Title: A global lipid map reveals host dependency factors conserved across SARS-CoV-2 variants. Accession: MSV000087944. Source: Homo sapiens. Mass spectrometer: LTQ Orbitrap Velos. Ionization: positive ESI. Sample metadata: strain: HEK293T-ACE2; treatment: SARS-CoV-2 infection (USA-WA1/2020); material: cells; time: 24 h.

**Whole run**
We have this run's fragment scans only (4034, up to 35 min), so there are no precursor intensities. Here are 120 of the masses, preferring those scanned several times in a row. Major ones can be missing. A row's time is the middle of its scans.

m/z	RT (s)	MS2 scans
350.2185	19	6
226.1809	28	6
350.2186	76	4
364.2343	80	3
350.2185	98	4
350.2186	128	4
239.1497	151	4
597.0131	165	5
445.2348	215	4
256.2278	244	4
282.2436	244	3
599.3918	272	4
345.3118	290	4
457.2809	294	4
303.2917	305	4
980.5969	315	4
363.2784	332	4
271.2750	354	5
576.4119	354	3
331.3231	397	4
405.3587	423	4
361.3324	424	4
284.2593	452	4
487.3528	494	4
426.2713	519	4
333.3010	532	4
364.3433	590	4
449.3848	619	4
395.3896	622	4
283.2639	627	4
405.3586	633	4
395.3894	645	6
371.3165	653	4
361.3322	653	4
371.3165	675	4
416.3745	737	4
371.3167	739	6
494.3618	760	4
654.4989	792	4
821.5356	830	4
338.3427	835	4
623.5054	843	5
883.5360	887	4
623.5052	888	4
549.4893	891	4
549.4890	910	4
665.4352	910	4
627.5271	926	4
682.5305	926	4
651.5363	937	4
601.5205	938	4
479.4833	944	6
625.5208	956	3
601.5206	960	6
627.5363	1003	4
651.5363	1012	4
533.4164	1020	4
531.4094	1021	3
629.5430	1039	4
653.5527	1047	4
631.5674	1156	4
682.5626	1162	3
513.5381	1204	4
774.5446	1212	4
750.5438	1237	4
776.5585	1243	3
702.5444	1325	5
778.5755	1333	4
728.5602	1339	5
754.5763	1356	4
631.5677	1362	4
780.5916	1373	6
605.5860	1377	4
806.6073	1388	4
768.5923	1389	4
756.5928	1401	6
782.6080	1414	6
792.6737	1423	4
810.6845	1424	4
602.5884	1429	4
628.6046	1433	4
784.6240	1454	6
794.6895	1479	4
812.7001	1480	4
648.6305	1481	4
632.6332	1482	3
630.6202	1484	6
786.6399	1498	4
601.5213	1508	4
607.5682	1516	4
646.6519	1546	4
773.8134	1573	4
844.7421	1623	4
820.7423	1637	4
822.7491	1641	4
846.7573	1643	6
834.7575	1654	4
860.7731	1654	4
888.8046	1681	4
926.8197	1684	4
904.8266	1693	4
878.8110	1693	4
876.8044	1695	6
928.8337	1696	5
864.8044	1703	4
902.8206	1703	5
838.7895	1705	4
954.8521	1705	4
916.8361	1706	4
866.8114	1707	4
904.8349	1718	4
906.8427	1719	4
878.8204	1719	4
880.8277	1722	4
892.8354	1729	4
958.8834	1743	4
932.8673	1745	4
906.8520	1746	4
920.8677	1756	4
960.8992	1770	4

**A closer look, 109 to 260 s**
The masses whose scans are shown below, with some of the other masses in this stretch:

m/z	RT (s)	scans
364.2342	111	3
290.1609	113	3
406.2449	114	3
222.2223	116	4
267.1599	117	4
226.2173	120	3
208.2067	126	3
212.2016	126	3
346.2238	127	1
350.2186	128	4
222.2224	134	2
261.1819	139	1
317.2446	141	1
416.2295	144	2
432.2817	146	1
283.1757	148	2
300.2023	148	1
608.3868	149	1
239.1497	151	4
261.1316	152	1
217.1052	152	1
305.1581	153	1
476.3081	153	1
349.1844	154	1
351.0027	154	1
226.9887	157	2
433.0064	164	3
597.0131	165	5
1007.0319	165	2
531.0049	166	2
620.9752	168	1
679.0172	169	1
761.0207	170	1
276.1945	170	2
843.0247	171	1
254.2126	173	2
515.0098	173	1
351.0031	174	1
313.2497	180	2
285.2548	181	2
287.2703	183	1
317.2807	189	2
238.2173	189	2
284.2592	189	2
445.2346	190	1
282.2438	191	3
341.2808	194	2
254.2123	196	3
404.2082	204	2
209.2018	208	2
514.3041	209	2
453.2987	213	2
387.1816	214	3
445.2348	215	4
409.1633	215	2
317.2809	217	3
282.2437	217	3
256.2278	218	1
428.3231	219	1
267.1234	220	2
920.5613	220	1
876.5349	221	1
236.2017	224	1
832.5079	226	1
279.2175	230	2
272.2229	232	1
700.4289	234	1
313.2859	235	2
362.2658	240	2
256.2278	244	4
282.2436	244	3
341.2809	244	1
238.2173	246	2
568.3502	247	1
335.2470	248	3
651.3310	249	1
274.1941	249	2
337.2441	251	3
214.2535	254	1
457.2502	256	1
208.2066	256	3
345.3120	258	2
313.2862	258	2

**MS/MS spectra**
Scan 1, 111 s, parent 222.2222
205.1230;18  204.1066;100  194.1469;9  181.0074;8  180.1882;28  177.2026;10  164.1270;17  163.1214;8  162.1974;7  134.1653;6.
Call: Tentative composition C15H28N+. Some main peaks are unassigned, so the spectrum may be mixed.

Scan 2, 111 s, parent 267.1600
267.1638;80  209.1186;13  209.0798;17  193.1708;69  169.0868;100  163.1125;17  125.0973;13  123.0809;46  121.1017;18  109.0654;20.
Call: Ion C15H23O4+, likely [M+H]+ of C15H22O4; structure open.
Fragment ions:
- 109.0654 C7H9O+ (C8H14O3 lost)
- 121.1017 C9H13+ (C6H10O4 lost)
- 123.0809 C8H11O+ (C7H12O3 lost)
- 125.0973 C8H13O+ (C7H10O3 lost)
- 163.1125 C11H15O+ (C4H8O3 lost)
- 169.0868 C9H13O3+ (C6H10O lost)
- 209.1186 C12H17O3+ (C3H6O lost)

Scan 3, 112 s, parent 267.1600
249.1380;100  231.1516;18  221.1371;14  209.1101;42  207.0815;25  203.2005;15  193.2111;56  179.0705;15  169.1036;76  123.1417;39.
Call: Ion formula C15H23O4+; adduct and structure open. This scan alone may not settle the call. Some main peaks are unassigned, so the spectrum may be mixed.

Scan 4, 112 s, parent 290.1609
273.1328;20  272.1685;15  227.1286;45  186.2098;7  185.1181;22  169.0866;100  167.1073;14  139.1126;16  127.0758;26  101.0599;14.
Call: Ion C13H24NO6+, likely [M+NH4]+ of C13H20O6; structure open.
Ranked candidates for C13H20O6 [M+NH4]+:
- 0.05 6,8-dioxotridecanedioic acid, O=C(O)CCCCC(=O)CC(=O)CCCCC(=O)O
- 0.03 CCC1CC(=O)OC(C)CC(=O)OC(C)CC(=O)O1
- 0.03 CC(C)(CC(=O)CC(=O)CC(C)(C)C(=O)O)C(=O)O (in silico)
- 0.89 not listed
Fragment ions:
- 101.0599 C5H9O2+ (C8H15NO4 lost)
- 127.0758 C7H11O2+ (C6H13NO4 lost)
- 139.1126 C9H15O+ (C4H9NO5 lost)
- 167.1073 C10H15O2+ (C3H9NO4 lost)
- 169.0866 C9H13O3+ (C4H11NO3 lost)
- 185.1181 C10H17O3+ (C3H7NO3 lost)
- 227.1286 C12H19O4+ (CH5NO2 lost)

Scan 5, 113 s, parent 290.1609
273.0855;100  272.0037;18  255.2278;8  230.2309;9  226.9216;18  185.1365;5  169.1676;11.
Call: Ion formula C13H24NO6+; adduct and structure open. This scan alone may not settle the call. Some main peaks are unassigned, so the spectrum may be mixed.

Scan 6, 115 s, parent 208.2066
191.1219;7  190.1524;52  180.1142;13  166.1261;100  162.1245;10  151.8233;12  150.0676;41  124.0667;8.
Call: Tentative composition C14H26N+. Some main peaks are unassigned, so the spectrum may be mixed.

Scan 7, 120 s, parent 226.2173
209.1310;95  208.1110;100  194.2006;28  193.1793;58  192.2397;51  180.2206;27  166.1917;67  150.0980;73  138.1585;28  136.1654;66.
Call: Tentative composition C14H28NO+. This scan alone may not settle the call. Some main peaks are unassigned, so the spectrum may be mixed.

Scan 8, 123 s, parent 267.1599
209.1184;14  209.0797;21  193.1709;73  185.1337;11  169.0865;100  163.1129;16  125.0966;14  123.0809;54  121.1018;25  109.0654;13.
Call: Ion C15H23O4+, likely [M+H]+ of C15H22O4; structure open.
Fragment ions:
- 109.0654 C7H9O+ (C8H14O3 lost)
- 121.1018 C9H13+ (C6H10O4 lost)
- 123.0809 C8H11O+ (C7H12O3 lost)
- 125.0966 C8H13O+ (C7H10O3 lost)
- 163.1129 C11H15O+ (C4H8O3 lost)
- 169.0865 C9H13O3+ (C6H10O lost)
- 185.1337 C14H17+
- 209.1184 C12H17O3+ (C3H6O lost)

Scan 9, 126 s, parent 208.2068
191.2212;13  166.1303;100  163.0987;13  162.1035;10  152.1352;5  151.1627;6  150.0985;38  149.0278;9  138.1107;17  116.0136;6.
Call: Tentative composition C14H26N+. This scan alone may not settle the call. Some main peaks are unassigned, so the spectrum may be mixed.

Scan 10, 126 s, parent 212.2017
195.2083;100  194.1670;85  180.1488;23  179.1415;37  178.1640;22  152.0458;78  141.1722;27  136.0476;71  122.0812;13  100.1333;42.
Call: Tentative composition C13H26NO+. Some main peaks are unassigned, so the spectrum may be mixed.

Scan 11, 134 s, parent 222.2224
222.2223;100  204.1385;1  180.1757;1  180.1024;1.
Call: Tentative composition C15H28N+. This scan alone may not settle the call.

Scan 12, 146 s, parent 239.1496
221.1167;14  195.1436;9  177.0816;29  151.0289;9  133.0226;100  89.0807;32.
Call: Ion formula C10H23O6+; adduct and structure open. This scan alone may not settle the call. Some main peaks are unassigned, so the spectrum may be mixed.

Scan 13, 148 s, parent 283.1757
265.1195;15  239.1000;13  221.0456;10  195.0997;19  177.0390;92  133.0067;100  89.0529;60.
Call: Ion formula C12H27O7+; adduct and structure open. This scan alone may not settle the call. Some main peaks are unassigned, so the spectrum may be mixed.

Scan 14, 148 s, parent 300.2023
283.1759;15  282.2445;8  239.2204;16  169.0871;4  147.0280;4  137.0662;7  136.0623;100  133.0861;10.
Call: Tentative composition C12H30NO7+. This scan alone may not settle the call.

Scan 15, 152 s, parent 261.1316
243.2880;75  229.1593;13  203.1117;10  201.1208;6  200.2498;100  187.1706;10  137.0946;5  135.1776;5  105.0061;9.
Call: Tentative composition C10H22NaO6+. This scan alone may not settle the call. Some main peaks are unassigned, so the spectrum may be mixed.

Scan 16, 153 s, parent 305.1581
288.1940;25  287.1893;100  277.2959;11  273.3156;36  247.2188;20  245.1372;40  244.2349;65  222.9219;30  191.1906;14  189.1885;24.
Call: Ion formula C12H26NaO7+; adduct and structure open. Another ion of the same compound would help confirm this. Some main peaks are unassigned, so the spectrum may be mixed.

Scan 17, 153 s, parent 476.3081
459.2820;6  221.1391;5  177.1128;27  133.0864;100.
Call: [M+NH4]+ of C20H42O11, probably decaethylene glycol, OCCOCCOCCOCCOCCOCCOCCOCCOCCOCCO. Likely class: Organooxygen compounds.
Ranked candidates for C20H42O11 [M+NH4]+:
- 0.87 decaethylene glycol, OCCOCCOCCOCCOCCOCCOCCOCCOCCOCCO
- 0.13 not listed
Fragment ions:
- 133.0864 C6H13O3+ (*CCOCCOCCO)
- 177.1128 C8H17O4+ (*CCOCCOCCOCCO)
- 221.1391 C10H21O5+ (*CCOCCOCCOCCOCCO)
- 459.2820 C20H43O11+ (NH3 lost)

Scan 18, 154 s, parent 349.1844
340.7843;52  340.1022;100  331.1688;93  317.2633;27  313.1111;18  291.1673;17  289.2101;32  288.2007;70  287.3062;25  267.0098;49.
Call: Tentative composition C14H30NaO8+. Another ion of the same compound would help confirm this. Some main peaks are unassigned, so the spectrum may be mixed.

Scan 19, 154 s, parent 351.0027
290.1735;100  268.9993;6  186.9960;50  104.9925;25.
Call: Reads as salt cluster ion (C8H12O8Na5+).

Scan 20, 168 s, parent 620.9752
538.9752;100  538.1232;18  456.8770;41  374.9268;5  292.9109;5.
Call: Reads as inorganic or metal-containing ion.

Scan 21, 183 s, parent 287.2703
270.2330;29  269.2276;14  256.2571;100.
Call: Ion formula C16H35N2O2+; adduct and structure open. This scan alone may not settle the call. Some main peaks are unassigned, so the spectrum may be mixed.

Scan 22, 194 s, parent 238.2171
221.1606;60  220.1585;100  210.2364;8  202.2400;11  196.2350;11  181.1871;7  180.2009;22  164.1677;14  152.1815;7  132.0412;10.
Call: Tentative composition C15H28NO+. Another ion of the same compound would help confirm this. Some main peaks are unassigned, so the spectrum may be mixed.

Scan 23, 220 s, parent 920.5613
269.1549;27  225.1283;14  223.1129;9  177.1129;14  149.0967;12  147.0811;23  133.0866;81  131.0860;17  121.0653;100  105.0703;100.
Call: Tentative composition C46H82NO17+.
Fragment ions:
- 105.0703 C8H9+
- 121.0653 C8H9O+
- 131.0860 C10H11+
- 133.0866 C6H13O3+
- 147.0811 C10H11O+
- 149.0967 C10H13O+
- 177.1129 C8H17O4+
- 223.1129 C16H15O+
- 225.1283 C16H17O+
- 269.1549 C18H21O2+

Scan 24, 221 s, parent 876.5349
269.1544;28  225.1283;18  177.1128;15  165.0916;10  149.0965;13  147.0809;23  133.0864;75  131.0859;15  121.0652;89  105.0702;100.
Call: Ion C44H78NO16+, likely [M+NH4]+ of C44H74O16; structure open.
Ranked candidates for C44H74O16 [M+NH4]+:
- 0.06 OCCOCCOCCOCCOCCOCCOCCOCCOCCOCCOCCOCCOCCOCCOCCOc1ccc(CCc2ccccc2)cc1 (in silico)
- 0.04 CC(c1ccccc1)c1ccc(OCCOCCOCCOCCOCCOCCOCCOCCOCCOCCOCCOCCOCCOCCOCCO)cc1 (in silico)
- 0.90 not listed
Fragment ions:
- 105.0702 C8H9+
- 121.0652 C8H9O+
- 131.0859 C10H11+
- 133.0864 C6H13O3+
- 147.0809 C10H11O+
- 149.0965 C10H13O+
- 165.0916 C10H13O2+
- 177.1128 C8H17O4+
- 225.1283 C16H17O+
- 269.1544 C18H21O2+

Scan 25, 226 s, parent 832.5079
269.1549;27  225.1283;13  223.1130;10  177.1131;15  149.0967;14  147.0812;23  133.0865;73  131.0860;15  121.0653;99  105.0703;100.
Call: Ion C42H74NO15+, likely [M+NH4]+ of C42H70O15; structure open.
Ranked candidates for C42H70O15 [M+NH4]+:
- 0.13 OCCOCCOCCOCCOCCOCCOCCOCCOCCOCCOCCOCCOCCOCCOc1ccc(CCc2ccccc2)cc1 (in silico)
- 0.04 CC(c1ccccc1)c1ccc(OCCOCCOCCOCCOCCOCCOCCOCCOCCOCCOCCOCCOCCOCCO)cc1 (in silico)
- 0.83 not listed
Fragment ions:
- 105.0703 C8H9+
- 121.0653 C8H9O+
- 131.0860 C10H11+
- 133.0865 C6H13O3+
- 147.0812 C10H11O+
- 149.0967 C10H13O+
- 177.1131 C8H17O4+
- 223.1130 C16H15O+
- 225.1283 C16H17O+
- 269.1549 C18H21O2+

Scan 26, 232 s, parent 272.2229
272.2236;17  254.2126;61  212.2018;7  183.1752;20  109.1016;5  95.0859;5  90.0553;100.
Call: [M+H]+ of C15H29NO3; a weak lead is 3-(dodecanoylamino)propanoic acid, CCCCCCCCCCCC(=O)NCCC(=O)O or something close to it. Likely class: Fatty Acyls.
Fragment ions:
- 90.0553 C3H8NO2+ (C12H22O lost)
- 95.0859 C7H11+ (C8H19NO3 lost)
- 109.1016 C8H13+ (C7H17NO3 lost)
- 183.1752 C12H23O+ (C3H7NO2 lost)
- 212.2018 C13H26NO+ (C2H4O2 lost)
- 254.2126 C15H28NO2+ (H2O lost)
- 272.2236 C15H30NO3+ precursor

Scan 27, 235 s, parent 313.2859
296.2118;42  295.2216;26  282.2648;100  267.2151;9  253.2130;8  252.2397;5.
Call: Tentative composition C18H37N2O2+.

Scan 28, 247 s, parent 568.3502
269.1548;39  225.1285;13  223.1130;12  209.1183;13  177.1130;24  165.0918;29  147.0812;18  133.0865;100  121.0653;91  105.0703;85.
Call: Ion C30H50NO9+, likely [M+NH4]+ of C30H46O9; structure open.
Ranked candidates for C30H46O9 [M+NH4]+:
- 0.10 CC(c1ccccc1)c1ccc(OCCOCCOCCOCCOCCOCCOCCOCCO)cc1 (in silico)
- 0.90 not listed
Fragment ions:
- 105.0703 C8H9+
- 121.0653 C8H9O+
- 133.0865 C6H13O3+
- 147.0812 C10H11O+
- 165.0918 C10H13O2+
- 177.1130 C8H17O4+
- 209.1183 C12H17O3+
- 223.1130 C16H15O+
- 225.1285 C16H17O+
- 269.1548 C18H21O2+

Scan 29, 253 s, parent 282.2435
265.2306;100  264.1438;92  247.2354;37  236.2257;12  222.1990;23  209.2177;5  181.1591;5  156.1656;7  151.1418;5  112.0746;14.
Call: Tentative composition C17H32NO2+. Some main peaks are unassigned, so the spectrum may be mixed.

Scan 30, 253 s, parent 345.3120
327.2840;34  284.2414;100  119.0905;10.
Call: Tentative composition C19H41N2O3+. This scan alone may not settle the call. Some main peaks are unassigned, so the spectrum may be mixed.

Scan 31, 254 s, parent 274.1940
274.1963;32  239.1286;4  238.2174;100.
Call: Tentative composition C15H29ClNO+. This scan alone may not settle the call.
Fragment ions:
- 238.2174 C15H28NO+ (HCl lost)
- 274.1963 C15H29ClNO+ precursor

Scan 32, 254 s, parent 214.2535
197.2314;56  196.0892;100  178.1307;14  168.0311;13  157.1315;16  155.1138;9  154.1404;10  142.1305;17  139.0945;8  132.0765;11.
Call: Tentative composition C14H32N+. Some main peaks are unassigned, so the spectrum may be mixed.

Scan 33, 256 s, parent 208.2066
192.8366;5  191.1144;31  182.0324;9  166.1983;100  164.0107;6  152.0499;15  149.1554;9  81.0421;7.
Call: Tentative composition C14H26N+. This scan alone may not settle the call. Some main peaks are unassigned, so the spectrum may be mixed.

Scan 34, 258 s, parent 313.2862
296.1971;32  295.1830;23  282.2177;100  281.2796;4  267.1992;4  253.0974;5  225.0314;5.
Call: Ion formula C18H37N2O2+; adduct and structure open. This scan alone may not settle the call. Some main peaks are unassigned, so the spectrum may be mixed.

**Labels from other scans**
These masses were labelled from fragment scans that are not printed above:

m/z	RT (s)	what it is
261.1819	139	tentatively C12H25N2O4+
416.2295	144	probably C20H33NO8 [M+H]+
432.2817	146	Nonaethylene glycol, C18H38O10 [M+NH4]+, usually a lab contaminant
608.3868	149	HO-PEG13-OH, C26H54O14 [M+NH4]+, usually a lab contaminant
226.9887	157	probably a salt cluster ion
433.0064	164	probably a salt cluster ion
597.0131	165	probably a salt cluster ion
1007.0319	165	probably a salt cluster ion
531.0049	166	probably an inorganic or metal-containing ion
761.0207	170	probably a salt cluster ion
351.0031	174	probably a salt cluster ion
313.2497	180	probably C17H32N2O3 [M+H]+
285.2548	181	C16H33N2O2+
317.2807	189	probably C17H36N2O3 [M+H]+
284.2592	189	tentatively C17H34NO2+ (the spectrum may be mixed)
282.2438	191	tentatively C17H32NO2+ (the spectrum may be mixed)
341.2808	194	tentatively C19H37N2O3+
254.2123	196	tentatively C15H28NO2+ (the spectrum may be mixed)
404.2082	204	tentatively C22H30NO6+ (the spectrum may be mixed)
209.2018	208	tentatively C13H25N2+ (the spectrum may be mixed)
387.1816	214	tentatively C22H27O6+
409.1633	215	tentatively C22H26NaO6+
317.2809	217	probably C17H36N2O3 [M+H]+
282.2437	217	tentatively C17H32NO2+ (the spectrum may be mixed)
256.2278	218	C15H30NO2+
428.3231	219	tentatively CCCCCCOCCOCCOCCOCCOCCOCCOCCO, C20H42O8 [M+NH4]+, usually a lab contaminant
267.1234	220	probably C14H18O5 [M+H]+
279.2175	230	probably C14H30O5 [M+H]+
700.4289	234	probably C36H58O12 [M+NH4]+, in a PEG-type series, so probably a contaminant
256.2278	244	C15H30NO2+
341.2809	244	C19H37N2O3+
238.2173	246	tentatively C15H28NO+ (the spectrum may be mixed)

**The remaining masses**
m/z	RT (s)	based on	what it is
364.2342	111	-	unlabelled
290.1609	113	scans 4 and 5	probably C13H20O6 [M+NH4]+
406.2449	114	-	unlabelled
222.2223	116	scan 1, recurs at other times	tentatively C15H28N+ (the spectrum may be mixed) (perhaps background, or a peak's tail)
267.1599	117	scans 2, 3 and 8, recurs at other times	probably C15H22O4 [M+H]+ (perhaps background, or a peak's tail)
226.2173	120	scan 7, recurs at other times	tentatively C14H28NO+ (the spectrum may be mixed) (perhaps background, or a peak's tail)
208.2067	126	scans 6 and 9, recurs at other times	tentatively C14H26N+ (the spectrum may be mixed) (perhaps background, or a peak's tail)
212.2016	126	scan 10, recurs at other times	tentatively C13H26NO+ (the spectrum may be mixed) (perhaps background, or a peak's tail)
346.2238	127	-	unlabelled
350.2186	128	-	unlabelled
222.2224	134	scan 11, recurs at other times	tentatively C15H28N+ (perhaps background, or a peak's tail)
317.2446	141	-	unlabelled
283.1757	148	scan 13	probably C12H27O7+ (the spectrum may be mixed)
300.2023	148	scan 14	tentatively C12H30NO7+, in a PEG-type series, so probably a contaminant
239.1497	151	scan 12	probably C10H23O6+ (the spectrum may be mixed)
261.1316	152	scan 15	tentatively C10H22NaO6+ (the spectrum may be mixed)
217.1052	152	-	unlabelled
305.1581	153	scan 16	probably C12H26NaO7+ (the spectrum may be mixed)
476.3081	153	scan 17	likely decaethylene glycol, C20H42O11 [M+NH4]+, usually a lab contaminant
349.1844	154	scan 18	tentatively C14H30NaO8+ (the spectrum may be mixed)
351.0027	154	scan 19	probably a salt cluster ion
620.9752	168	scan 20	probably an inorganic or metal-containing ion
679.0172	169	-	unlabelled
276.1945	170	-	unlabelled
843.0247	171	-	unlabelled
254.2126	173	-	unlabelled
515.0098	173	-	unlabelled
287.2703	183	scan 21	probably C16H35N2O2+ (the spectrum may be mixed)
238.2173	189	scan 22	tentatively C15H28NO+ (the spectrum may be mixed)
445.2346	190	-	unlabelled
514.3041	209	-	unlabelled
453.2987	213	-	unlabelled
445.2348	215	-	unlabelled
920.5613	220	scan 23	tentatively C46H82NO17+, in a PEG-type series, so probably a contaminant
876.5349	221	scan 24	probably C44H74O16 [M+NH4]+, in a PEG-type series, so probably a contaminant
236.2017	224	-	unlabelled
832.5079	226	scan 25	probably C42H70O15 [M+NH4]+, in a PEG-type series, so probably a contaminant
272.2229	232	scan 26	tentatively 3-(dodecanoylamino)propanoic acid or an isomer, C15H29NO3 [M+H]+
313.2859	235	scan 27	tentatively C18H37N2O2+
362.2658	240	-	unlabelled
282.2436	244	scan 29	tentatively C17H32NO2+ (the spectrum may be mixed)
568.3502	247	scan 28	probably C30H46O9 [M+NH4]+, in a PEG-type series, so probably a contaminant
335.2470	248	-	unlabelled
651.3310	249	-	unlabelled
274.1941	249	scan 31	tentatively C15H29ClNO+
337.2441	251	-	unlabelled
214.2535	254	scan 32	tentatively C14H32N+ (the spectrum may be mixed)
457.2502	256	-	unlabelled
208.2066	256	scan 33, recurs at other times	tentatively C14H26N+ (the spectrum may be mixed) (perhaps background, or a peak's tail)
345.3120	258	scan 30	tentatively C19H41N2O3+ (the spectrum may be mixed)
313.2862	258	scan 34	probably C18H37N2O2+ (the spectrum may be mixed)